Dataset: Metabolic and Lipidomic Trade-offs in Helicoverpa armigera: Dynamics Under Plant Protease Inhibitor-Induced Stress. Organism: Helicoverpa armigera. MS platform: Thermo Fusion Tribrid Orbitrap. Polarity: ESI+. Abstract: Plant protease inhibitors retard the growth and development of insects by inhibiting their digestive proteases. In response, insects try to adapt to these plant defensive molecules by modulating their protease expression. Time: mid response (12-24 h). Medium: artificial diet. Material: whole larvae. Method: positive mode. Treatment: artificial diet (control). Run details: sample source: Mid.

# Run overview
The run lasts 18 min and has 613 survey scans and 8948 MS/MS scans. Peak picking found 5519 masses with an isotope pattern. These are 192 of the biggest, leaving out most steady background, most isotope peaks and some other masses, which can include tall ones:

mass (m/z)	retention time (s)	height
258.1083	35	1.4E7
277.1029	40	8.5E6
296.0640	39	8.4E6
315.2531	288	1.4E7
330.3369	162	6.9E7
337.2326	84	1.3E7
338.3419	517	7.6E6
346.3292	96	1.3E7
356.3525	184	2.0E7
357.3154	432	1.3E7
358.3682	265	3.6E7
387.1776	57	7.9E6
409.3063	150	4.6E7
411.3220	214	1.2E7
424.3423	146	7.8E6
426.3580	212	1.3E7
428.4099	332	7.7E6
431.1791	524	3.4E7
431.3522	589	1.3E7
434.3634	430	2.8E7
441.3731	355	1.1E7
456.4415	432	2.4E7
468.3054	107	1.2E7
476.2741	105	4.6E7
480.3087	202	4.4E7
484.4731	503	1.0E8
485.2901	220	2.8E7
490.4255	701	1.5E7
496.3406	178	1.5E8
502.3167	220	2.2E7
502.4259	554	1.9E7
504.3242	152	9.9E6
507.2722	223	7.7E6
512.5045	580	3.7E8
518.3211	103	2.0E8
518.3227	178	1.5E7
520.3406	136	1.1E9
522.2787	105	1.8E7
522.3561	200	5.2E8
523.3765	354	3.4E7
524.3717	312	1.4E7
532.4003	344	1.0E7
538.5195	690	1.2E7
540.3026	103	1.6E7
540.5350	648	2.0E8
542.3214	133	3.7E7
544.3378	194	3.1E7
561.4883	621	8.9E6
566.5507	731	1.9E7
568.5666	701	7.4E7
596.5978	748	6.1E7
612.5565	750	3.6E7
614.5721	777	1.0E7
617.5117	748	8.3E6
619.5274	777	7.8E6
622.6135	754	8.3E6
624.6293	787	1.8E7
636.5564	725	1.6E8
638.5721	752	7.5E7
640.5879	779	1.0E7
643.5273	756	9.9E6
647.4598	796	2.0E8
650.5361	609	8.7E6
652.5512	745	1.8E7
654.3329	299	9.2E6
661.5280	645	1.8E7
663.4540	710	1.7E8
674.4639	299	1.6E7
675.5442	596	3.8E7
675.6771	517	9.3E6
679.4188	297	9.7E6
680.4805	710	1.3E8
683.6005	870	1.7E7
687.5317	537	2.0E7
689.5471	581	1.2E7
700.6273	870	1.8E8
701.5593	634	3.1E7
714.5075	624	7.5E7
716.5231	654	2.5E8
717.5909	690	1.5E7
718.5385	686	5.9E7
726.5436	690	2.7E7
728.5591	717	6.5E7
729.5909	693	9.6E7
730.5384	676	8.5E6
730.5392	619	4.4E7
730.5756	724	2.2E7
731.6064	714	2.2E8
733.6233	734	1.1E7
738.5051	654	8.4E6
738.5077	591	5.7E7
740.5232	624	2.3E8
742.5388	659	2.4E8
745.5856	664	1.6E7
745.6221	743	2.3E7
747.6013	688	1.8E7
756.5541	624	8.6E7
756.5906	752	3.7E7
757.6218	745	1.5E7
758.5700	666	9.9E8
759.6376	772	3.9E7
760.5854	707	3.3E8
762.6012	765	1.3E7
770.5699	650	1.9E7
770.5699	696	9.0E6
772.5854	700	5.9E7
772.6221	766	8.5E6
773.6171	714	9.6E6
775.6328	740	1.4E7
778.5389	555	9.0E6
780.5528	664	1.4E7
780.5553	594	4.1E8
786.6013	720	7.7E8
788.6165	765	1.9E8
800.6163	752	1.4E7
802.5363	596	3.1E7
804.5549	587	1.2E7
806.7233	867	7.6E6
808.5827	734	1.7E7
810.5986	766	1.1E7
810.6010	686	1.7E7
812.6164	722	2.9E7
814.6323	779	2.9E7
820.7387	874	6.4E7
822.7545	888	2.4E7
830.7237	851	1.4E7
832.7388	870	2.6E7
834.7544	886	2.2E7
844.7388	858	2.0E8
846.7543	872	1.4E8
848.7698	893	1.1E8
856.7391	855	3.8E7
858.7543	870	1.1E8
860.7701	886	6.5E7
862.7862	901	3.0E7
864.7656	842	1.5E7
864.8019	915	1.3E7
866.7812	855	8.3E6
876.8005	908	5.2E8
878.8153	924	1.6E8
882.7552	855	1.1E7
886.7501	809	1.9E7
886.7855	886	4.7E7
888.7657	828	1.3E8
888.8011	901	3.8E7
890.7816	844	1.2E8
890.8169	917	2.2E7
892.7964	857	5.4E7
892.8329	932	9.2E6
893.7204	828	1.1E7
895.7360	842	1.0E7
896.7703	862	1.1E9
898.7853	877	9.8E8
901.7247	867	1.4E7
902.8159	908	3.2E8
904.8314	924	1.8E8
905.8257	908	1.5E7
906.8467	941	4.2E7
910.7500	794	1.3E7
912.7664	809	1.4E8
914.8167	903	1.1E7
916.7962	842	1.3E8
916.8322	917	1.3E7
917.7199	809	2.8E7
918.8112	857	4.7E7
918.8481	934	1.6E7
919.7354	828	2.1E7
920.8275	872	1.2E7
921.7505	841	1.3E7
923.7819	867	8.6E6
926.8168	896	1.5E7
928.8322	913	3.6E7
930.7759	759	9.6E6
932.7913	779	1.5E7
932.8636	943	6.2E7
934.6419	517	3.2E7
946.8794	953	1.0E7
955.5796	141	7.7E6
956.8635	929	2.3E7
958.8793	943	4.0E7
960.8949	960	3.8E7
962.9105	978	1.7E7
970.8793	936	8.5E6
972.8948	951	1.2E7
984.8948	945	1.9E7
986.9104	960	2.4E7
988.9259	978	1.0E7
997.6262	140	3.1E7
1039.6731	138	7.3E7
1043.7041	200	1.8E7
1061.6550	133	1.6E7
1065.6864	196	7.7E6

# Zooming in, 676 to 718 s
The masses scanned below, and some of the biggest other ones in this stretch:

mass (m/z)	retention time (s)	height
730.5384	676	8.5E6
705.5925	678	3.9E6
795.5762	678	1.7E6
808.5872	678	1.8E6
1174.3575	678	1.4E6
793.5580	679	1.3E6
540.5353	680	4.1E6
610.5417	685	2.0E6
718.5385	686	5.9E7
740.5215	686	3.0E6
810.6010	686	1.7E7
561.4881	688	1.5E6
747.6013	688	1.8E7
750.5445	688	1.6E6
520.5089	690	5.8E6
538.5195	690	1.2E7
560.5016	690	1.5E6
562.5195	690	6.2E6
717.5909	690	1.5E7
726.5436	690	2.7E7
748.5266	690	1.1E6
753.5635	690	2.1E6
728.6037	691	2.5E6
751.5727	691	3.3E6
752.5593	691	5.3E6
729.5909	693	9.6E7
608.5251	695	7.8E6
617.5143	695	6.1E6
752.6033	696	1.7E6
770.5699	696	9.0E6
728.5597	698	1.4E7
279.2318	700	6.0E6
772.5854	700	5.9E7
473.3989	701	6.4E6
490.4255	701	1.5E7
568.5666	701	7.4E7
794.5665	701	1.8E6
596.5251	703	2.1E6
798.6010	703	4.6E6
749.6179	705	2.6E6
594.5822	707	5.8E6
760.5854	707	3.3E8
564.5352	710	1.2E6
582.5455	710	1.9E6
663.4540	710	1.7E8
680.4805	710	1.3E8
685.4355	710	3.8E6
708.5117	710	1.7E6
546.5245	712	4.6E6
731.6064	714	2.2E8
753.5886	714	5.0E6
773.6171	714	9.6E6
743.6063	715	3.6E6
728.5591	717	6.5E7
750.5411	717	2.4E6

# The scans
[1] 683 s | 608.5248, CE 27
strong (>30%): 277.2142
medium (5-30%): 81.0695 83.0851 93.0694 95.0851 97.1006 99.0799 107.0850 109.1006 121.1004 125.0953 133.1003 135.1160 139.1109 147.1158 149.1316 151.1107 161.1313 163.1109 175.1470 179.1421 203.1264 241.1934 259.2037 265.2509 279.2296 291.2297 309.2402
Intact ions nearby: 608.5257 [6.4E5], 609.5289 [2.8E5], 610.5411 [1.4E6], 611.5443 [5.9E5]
Likely formula C37H66O5 ([M+NH4]+, ion C37H70NO5+).
Peak assignments:
  309.2402 = C19H33O3+
  291.2297 = C19H31O2+
  279.2296 = C18H31O2+
  277.2142 = C18H29O2+
  265.2509 = C18H33O+
  259.2037 = C18H27O+
  241.1934 = C18H25+
  203.1264 = C10H19O4+
  179.1421 = C12H19O+
  175.1470 = C13H19+
  163.1109 = C11H15O+
  161.1313 = C12H17+
  151.1107 = C10H15O+
  149.1316 = C11H17+
  147.1158 = C11H15+
  139.1109 = C9H15O+
  135.1160 = C10H15+
  133.1003 = C10H13+
  125.0953 = C8H13O+
  121.1004 = C9H13+
  109.1006 = C8H13+
  107.0850 = C8H11+
  99.0799 = C6H11O+
  97.1006 = C7H13+
  95.0851 = C7H11+
  93.0694 = C7H9+
  83.0851 = C6H11+
  81.0695 = C6H9+

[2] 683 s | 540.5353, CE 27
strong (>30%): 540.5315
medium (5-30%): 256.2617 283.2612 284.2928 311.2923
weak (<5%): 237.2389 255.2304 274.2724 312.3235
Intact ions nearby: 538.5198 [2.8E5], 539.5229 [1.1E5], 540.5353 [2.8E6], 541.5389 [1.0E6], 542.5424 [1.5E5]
The ion is C34H70NO3+.
Peak assignments:
  540.5315 = C34H70NO3+ precursor
  312.3235 = C20H42NO+
  311.2923 = C20H39O2+
  284.2928 = C18H38NO+
  283.2612 = C18H35O2+
  274.2724 = C16H36NO2+
  256.2617 = C16H34NO+

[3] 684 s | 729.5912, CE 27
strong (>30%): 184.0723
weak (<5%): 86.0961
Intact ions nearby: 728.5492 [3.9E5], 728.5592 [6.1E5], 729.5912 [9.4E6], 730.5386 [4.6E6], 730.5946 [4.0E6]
[M+H]+ of SM 36:2;O2, C41H81N2O6P.
Peak assignments:
  184.0723 = C5H15NO4P+

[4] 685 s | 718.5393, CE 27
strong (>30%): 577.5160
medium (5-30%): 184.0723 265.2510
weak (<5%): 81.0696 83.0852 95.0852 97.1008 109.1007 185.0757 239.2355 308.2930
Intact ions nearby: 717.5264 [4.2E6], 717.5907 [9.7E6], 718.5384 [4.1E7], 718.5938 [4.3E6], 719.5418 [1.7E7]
The ion is C39H77NO8P+. Likely class: Glycerophospholipids.
Peak assignments:
  577.5160 = C37H69O4+
  265.2510 = C18H33O+
  239.2355 = C16H31O+
  184.0723 = C5H15NO4P+
  95.0852 = C7H11+

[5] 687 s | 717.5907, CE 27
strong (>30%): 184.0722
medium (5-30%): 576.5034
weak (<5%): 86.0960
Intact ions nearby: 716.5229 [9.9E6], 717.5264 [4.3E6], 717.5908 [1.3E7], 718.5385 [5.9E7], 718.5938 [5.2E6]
Likely formula C40H81N2O6P ([M+H]+, ion C40H82N2O6P+). Likely class: Sphingolipids.
Peak assignments:
  184.0722 = C5H15NO4P+

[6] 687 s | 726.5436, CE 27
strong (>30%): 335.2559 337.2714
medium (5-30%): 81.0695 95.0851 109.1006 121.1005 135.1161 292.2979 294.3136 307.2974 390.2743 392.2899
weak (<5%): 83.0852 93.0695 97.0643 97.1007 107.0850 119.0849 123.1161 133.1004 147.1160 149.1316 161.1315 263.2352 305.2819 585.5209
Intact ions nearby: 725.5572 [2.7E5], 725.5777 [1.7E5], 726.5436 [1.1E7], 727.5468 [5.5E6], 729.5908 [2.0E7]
The ion is C41H77NO7P+. Likely class: Glycerophospholipids.
Peak assignments:
  585.5209 = C39H69O3+
  392.2899 = C20H43NO4P+
  390.2743 = C20H41NO4P+
  337.2714 = C21H37O3+
  335.2559 = C21H35O3+
  307.2974 = C21H39O+
  294.3136 = C20H40N+
  292.2979 = C20H38N+
  135.1161 = C10H15+
  123.1161 = C9H15+
  121.1005 = C9H13+
  109.1006 = C8H13+
  107.0850 = C8H11+
  95.0851 = C7H11+
  93.0695 = C7H9+
  81.0695 = C6H9+

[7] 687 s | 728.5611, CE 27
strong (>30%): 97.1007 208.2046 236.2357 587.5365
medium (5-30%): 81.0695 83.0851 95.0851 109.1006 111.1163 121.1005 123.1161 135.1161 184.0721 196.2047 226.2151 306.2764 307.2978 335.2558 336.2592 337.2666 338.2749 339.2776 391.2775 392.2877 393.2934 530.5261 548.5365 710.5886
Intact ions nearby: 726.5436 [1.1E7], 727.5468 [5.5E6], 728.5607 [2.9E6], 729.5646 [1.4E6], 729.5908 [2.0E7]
The ion is C41H79NO7P+. Likely class: Glycerophospholipids.
Peak assignments:
  587.5365 = C39H71O3+
  548.5365 = C36H70NO2+
  530.5261 = C36H68NO+
  335.2558 = C21H35O3+
  307.2978 = C21H39O+
  306.2764 = C20H36NO+
  236.2357 = C16H30N+
  226.2151 = C14H28NO+
  208.2046 = C14H26N+
  196.2047 = C13H26N+
  184.0721 = C5H15NO4P+
  135.1161 = C10H15+
  123.1161 = C9H15+
  121.1005 = C9H13+
  111.1163 = C8H15+
  109.1006 = C8H13+
  97.1007 = C7H13+
  95.0851 = C7H11+
  83.0851 = C6H11+
  81.0695 = C6H9+

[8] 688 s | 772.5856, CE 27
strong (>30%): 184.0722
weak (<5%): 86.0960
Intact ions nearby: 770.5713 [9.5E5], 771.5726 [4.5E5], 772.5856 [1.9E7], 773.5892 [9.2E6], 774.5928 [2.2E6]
Likely formula C43H82NO8P ([M+H]+, ion C43H83NO8P+). Likely class: Glycerophospholipids.
Peak assignments:
  184.0722 = C5H15NO4P+

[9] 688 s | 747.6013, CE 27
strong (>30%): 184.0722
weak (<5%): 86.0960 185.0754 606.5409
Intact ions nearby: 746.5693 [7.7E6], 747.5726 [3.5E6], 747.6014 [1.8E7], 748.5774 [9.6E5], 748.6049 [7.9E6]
The ion is C41H84N2O7P+. This ion alone may not settle the call.
Peak assignments:
  184.0722 = C5H15NO4P+

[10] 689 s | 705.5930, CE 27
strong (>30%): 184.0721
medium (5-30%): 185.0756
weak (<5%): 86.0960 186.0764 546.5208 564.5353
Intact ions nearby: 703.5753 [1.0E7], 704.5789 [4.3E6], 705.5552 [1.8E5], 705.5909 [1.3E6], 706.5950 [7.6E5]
sphingomyelin; SM 34:0;O2; C39H81N2O6P; [M+H]+. Sum composition; the individual chains are not resolved.
Peak assignments:
  184.0721 = C5H15NO4P+

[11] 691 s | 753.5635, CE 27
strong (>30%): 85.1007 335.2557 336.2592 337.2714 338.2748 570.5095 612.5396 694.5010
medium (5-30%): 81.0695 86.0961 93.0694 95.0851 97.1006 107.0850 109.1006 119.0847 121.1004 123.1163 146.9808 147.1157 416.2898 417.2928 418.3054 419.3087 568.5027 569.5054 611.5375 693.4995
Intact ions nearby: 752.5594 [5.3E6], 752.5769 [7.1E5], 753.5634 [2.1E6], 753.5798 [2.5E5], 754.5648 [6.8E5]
Best ion formula, uncertain: C43H79NO7P+. What was isolated is the M+1 isotope of that ion.

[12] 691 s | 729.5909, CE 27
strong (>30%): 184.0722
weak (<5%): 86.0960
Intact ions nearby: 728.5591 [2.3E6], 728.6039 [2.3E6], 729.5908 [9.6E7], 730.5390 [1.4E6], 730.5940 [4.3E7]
[M+H]+ of SM 36:2;O2, C41H81N2O6P.
Peak assignments:
  184.0722 = C5H15NO4P+

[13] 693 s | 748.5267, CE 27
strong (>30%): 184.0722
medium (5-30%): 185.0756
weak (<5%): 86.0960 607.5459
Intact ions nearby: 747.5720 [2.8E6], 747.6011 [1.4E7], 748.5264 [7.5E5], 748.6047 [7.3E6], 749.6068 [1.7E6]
The ion is C41H76NNaO7P+. Likely class: Glycerophospholipids. This ion alone may not settle the call.

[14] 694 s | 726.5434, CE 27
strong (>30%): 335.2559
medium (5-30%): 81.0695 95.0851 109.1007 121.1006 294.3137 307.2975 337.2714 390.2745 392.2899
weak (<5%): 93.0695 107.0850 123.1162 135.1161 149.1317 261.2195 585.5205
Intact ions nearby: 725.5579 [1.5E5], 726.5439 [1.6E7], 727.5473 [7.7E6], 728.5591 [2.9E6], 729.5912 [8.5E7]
The ion is C41H77NO7P+. Likely class: Glycerophospholipids.
Peak assignments:
  392.2899 = C20H43NO4P+
  390.2745 = C20H41NO4P+
  337.2714 = C21H37O3+
  335.2559 = C21H35O3+
  307.2975 = C21H39O+
  294.3137 = C20H40N+
  135.1161 = C10H15+
  121.1006 = C9H13+
  109.1007 = C8H13+
  95.0851 = C7H11+
  81.0695 = C6H9+

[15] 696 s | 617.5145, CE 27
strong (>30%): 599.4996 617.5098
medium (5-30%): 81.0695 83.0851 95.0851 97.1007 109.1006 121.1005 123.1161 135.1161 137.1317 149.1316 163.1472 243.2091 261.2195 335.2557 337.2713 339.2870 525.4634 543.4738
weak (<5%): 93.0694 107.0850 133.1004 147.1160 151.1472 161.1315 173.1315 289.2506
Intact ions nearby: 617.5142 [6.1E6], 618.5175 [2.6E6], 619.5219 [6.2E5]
Best ion formula, uncertain: C39H69O5+.
Peak assignments:
  617.5098 = C39H69O5+ precursor
  599.4996 = C39H67O4+ (loss of H2O)
  543.4738 = C36H63O3+ (loss of C3H6O2)
  525.4634 = C36H61O2+ (loss of C3H8O3)
  339.2870 = C21H39O3+
  337.2713 = C21H37O3+
  335.2557 = C21H35O3+
  289.2506 = C20H33O+
  261.2195 = C18H29O+
  243.2091 = C18H27+
  173.1315 = C13H17+
  163.1472 = C12H19+
  161.1315 = C12H17+
  151.1472 = C11H19+
  149.1316 = C11H17+
  147.1160 = C11H15+
  137.1317 = C10H17+
  135.1161 = C10H15+
  133.1004 = C10H13+
  123.1161 = C9H15+
  121.1005 = C9H13+
  109.1006 = C8H13+
  107.0850 = C8H11+
  97.1007 = C7H13+
  95.0851 = C7H11+
  93.0694 = C7H9+
  83.0851 = C6H11+
  81.0695 = C6H9+

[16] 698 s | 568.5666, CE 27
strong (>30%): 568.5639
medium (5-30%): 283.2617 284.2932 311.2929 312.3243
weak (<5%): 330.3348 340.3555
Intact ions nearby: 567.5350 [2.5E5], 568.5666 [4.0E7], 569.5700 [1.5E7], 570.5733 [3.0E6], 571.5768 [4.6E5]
The ion is C36H74NO3+. Likely class: Fatty Acyls.
Peak assignments:
  568.5639 = C36H74NO3+ precursor
  312.3243 = C20H42NO+
  311.2929 = C20H39O2+
  284.2932 = C18H38NO+
  283.2617 = C18H35O2+

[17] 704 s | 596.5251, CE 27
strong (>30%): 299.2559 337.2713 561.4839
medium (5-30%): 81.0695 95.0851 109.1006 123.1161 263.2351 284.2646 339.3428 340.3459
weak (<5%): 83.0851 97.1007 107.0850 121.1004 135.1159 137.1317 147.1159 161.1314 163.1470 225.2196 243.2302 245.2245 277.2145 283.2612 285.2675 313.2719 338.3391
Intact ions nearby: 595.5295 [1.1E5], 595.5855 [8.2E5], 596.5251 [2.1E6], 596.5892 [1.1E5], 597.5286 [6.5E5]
diacylglycerol; DG 15:0_18:2; C36H66O5; [M+NH4]+.
Peak assignments:
  561.4839 = C36H65O4+ (loss of H2O + NH3)
  337.2713 = C21H37O3+
  299.2559 = C18H35O3+
  283.2612 = C18H35O2+
  263.2351 = C18H31O+
  245.2245 = C18H29+
  225.2196 = C15H29O+
  123.1161 = C9H15+
  109.1006 = C8H13+
  95.0851 = C7H11+
  81.0695 = C6H9+

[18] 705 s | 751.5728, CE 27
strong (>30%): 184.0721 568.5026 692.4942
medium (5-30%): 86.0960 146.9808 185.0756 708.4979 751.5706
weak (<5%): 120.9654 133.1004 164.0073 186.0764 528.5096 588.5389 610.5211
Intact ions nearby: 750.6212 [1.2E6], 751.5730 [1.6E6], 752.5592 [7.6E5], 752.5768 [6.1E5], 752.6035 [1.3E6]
This mass peaks at the same time as that of scan 3, and the two masses fit one molecule, C41H81N2O6P, as [M+H]+ there and [M+Na]+ here. That would make the ion C41H81N2NaO6P+.
Peak assignments:
  751.5706 = C41H81N2NaO6P+ precursor
  692.4942 = C38H72NNaO6P+ (loss of C3H9N)
  568.5026 = C36H67NNaO2+
  164.0073 = C2H8NNaO4P+
  146.9808 = C2H5NaO4P+
  86.0960 = C5H12N+

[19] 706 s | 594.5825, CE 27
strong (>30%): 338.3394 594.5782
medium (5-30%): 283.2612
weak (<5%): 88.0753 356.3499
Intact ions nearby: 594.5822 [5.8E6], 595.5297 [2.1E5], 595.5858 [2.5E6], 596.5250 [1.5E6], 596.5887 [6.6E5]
The ion is C38H76NO3+.
Peak assignments:
  594.5782 = C38H76NO3+ precursor
  356.3499 = C22H46NO2+
  338.3394 = C22H44NO+
  283.2612 = C18H35O2+

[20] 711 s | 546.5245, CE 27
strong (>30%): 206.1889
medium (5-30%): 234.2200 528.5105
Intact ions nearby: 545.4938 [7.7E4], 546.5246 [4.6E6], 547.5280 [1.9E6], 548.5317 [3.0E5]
The ion is C36H68NO2+. Likely class: Fatty Acyls.
Peak assignments:
  528.5105 = C36H66NO+ (loss of H2O)
  234.2200 = C16H28N+
  206.1889 = C14H24N+

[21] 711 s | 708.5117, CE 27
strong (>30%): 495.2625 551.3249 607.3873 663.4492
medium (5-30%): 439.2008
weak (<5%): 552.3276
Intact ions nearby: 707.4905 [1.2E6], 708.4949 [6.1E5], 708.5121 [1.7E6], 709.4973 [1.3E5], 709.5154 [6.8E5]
Candidate ion formulas, none certain: C44H71NO4P+ 0.37. Neutral losses: C2H7N to 663.4492.

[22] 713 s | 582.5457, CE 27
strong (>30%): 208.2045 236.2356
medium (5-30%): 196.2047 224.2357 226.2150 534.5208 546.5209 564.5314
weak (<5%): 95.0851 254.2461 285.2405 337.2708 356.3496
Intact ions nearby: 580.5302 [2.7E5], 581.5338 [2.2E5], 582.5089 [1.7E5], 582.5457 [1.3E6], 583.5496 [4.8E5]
Tentatively the lipid Cer 36:1;O3 (C36H71NO4, [M+H]+).
Peak assignments:
  564.5314 = C36H70NO3+ (loss of H2O)
  546.5209 = C36H68NO2+ (loss of 2 H2O)
  534.5208 = C35H68NO2+ (loss of CH4O2)
  236.2356 = C16H30N+
  226.2150 = C14H28NO+
  224.2357 = C15H30N+
  208.2045 = C14H26N+
  196.2047 = C13H26N+

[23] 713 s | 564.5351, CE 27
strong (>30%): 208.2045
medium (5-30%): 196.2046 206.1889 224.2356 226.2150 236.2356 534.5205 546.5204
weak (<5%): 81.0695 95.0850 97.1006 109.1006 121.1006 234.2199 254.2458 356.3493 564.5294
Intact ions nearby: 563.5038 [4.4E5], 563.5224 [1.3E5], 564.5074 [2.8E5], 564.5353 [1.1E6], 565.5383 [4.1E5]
Comes out with scan 22, and the two masses fit one molecule, C36H71NO4, as [M+H]+ there and [M+H-H2O]+ here. So this ion is probably C36H70NO3+.
Peak assignments:
  564.5294 = C36H70NO3+ precursor
  546.5204 = C36H68NO2+ (loss of H2O)
  534.5205 = C35H68NO2+ (loss of CH2O)
  236.2356 = C16H30N+
  234.2199 = C16H28N+
  226.2150 = C14H28NO+
  224.2356 = C15H30N+
  208.2045 = C14H26N+
  206.1889 = C14H24N+
  196.2046 = C13H26N+

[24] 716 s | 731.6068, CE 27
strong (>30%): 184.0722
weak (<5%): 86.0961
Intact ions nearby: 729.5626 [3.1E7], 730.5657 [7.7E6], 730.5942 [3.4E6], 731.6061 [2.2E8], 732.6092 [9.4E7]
The ion is C41H84N2O6P+. Likely class: Sphingolipids.
Peak assignments:
  184.0722 = C5H15NO4P+

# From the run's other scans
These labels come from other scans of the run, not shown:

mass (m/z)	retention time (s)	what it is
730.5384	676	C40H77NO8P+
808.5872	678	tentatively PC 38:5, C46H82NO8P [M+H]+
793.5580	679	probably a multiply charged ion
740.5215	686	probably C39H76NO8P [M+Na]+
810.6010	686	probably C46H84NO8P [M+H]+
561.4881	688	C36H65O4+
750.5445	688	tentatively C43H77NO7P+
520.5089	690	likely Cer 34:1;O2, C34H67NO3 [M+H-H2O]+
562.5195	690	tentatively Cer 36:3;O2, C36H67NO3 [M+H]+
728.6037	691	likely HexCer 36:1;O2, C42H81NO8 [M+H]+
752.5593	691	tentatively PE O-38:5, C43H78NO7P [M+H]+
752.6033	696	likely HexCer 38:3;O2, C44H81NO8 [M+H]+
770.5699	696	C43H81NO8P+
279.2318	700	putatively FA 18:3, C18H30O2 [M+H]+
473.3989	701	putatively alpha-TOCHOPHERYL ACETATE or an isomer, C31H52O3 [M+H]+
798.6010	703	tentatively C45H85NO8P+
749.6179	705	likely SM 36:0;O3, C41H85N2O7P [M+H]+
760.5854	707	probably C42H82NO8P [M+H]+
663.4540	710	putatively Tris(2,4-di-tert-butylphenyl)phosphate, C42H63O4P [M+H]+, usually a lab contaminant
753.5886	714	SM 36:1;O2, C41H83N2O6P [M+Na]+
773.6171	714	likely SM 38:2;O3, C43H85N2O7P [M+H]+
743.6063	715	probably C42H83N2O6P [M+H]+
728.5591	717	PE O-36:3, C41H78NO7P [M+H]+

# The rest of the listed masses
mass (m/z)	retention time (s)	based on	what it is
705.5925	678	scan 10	SM 34:0;O2, C39H81N2O6P [M+H]+
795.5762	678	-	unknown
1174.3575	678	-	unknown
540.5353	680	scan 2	C34H70NO3+
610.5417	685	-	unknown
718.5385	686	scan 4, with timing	probably [M+H]+ of the molecule that gives 740.5215 (C39H76NO8P)
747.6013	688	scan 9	probably C41H84N2O7P+
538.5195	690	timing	probably [M+H]+ of the molecule that gives 520.5089 (likely Cer 34:1;O2)
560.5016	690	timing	probably [M+Na]+ of the molecule that gives 520.5089 (likely Cer 34:1;O2)
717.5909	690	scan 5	probably C40H81N2O6P [M+H]+
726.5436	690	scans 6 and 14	C41H77NO7P+
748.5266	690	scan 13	probably C41H76NNaO7P+
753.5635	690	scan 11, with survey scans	probably an isotope peak of 752.5593
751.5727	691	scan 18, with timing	probably [M+Na]+ of the molecule that gives 729.5909 (SM 36:2;O2)
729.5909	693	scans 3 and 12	SM 36:2;O2, C41H81N2O6P [M+H]+
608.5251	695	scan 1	probably C37H66O5 [M+NH4]+
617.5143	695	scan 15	tentatively C39H69O5+
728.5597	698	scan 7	C41H79NO7P+
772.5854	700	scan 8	probably C43H82NO8P [M+H]+
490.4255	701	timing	probably [M+NH4]+ of the molecule that gives 473.3989 (putatively alpha-TOCHOPHERYL ACETATE or an isomer)
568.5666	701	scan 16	C36H74NO3+
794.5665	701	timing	probably [M+Na]+ of the molecule that gives 772.5854 (C43H82NO8P)
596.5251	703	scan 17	DG 15:0_18:2, C36H66O5 [M+NH4]+
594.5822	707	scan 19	C38H76NO3+
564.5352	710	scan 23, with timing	probably [M+H-H2O]+ of the molecule that gives 582.5455 (tentatively Cer 36:1;O3)
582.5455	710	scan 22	tentatively Cer 36:1;O3, C36H71NO4 [M+H]+
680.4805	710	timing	probably [M+NH4]+ of the molecule that gives 663.4540 (putatively Tris(2,4-di-tert-butylphenyl)phosphate), usually a lab contaminant
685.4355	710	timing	probably [M+Na]+ of the molecule that gives 663.4540 (putatively Tris(2,4-di-tert-butylphenyl)phosphate), usually a lab contaminant
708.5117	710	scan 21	unknown
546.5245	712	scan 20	C36H68NO2+
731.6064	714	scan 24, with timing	probably [M+H]+ of the molecule that gives 753.5886 (SM 36:1;O2)
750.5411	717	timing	probably [M+Na]+ of the molecule that gives 728.5591 (PE O-36:3)

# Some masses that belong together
- At 686 s, 2 masses probably come from one molecule, C39H76NO8P: 740.5215 [M+Na]+ and 718.5385 [M+H]+.
- At 690 s, 3 masses probably come from one molecule, likely Cer 34:1;O2 (C34H67NO3): 520.5089 [M+H-H2O]+, 538.5195 [M+H]+ and 560.5016 [M+Na]+.
- At 693 s, 2 masses probably come from one molecule, SM 36:2;O2 (C41H81N2O6P): 729.5909 [M+H]+ and 751.5727 [M+Na]+.
- At 700 s, 2 masses probably come from one molecule, C43H82NO8P: 772.5854 [M+H]+ and 794.5665 [M+Na]+.
- At 701 s, 2 masses probably come from one molecule, putatively alpha-TOCHOPHERYL ACETATE or an isomer (C31H52O3): 473.3989 [M+H]+ and 490.4255 [M+NH4]+.
- At 710 s, 3 masses probably come from one molecule, putatively Tris(2,4-di-tert-butylphenyl)phosphate (C42H63O4P), usually a lab contaminant: 663.4540 [M+H]+, 685.4355 [M+Na]+ and 680.4805 [M+NH4]+.
- At 710 s, 2 masses probably come from one molecule, tentatively Cer 36:1;O3 (C36H71NO4): 582.5455 [M+H]+ and 564.5352 [M+H-H2O]+.
- At 714 s, 2 masses probably come from one molecule, SM 36:1;O2 (C41H83N2O6P): 753.5886 [M+Na]+ and 731.6064 [M+H]+.
- At 717 s, 2 masses probably come from one molecule, PE O-36:3 (C41H78NO7P): 728.5591 [M+H]+ and 750.5411 [M+Na]+.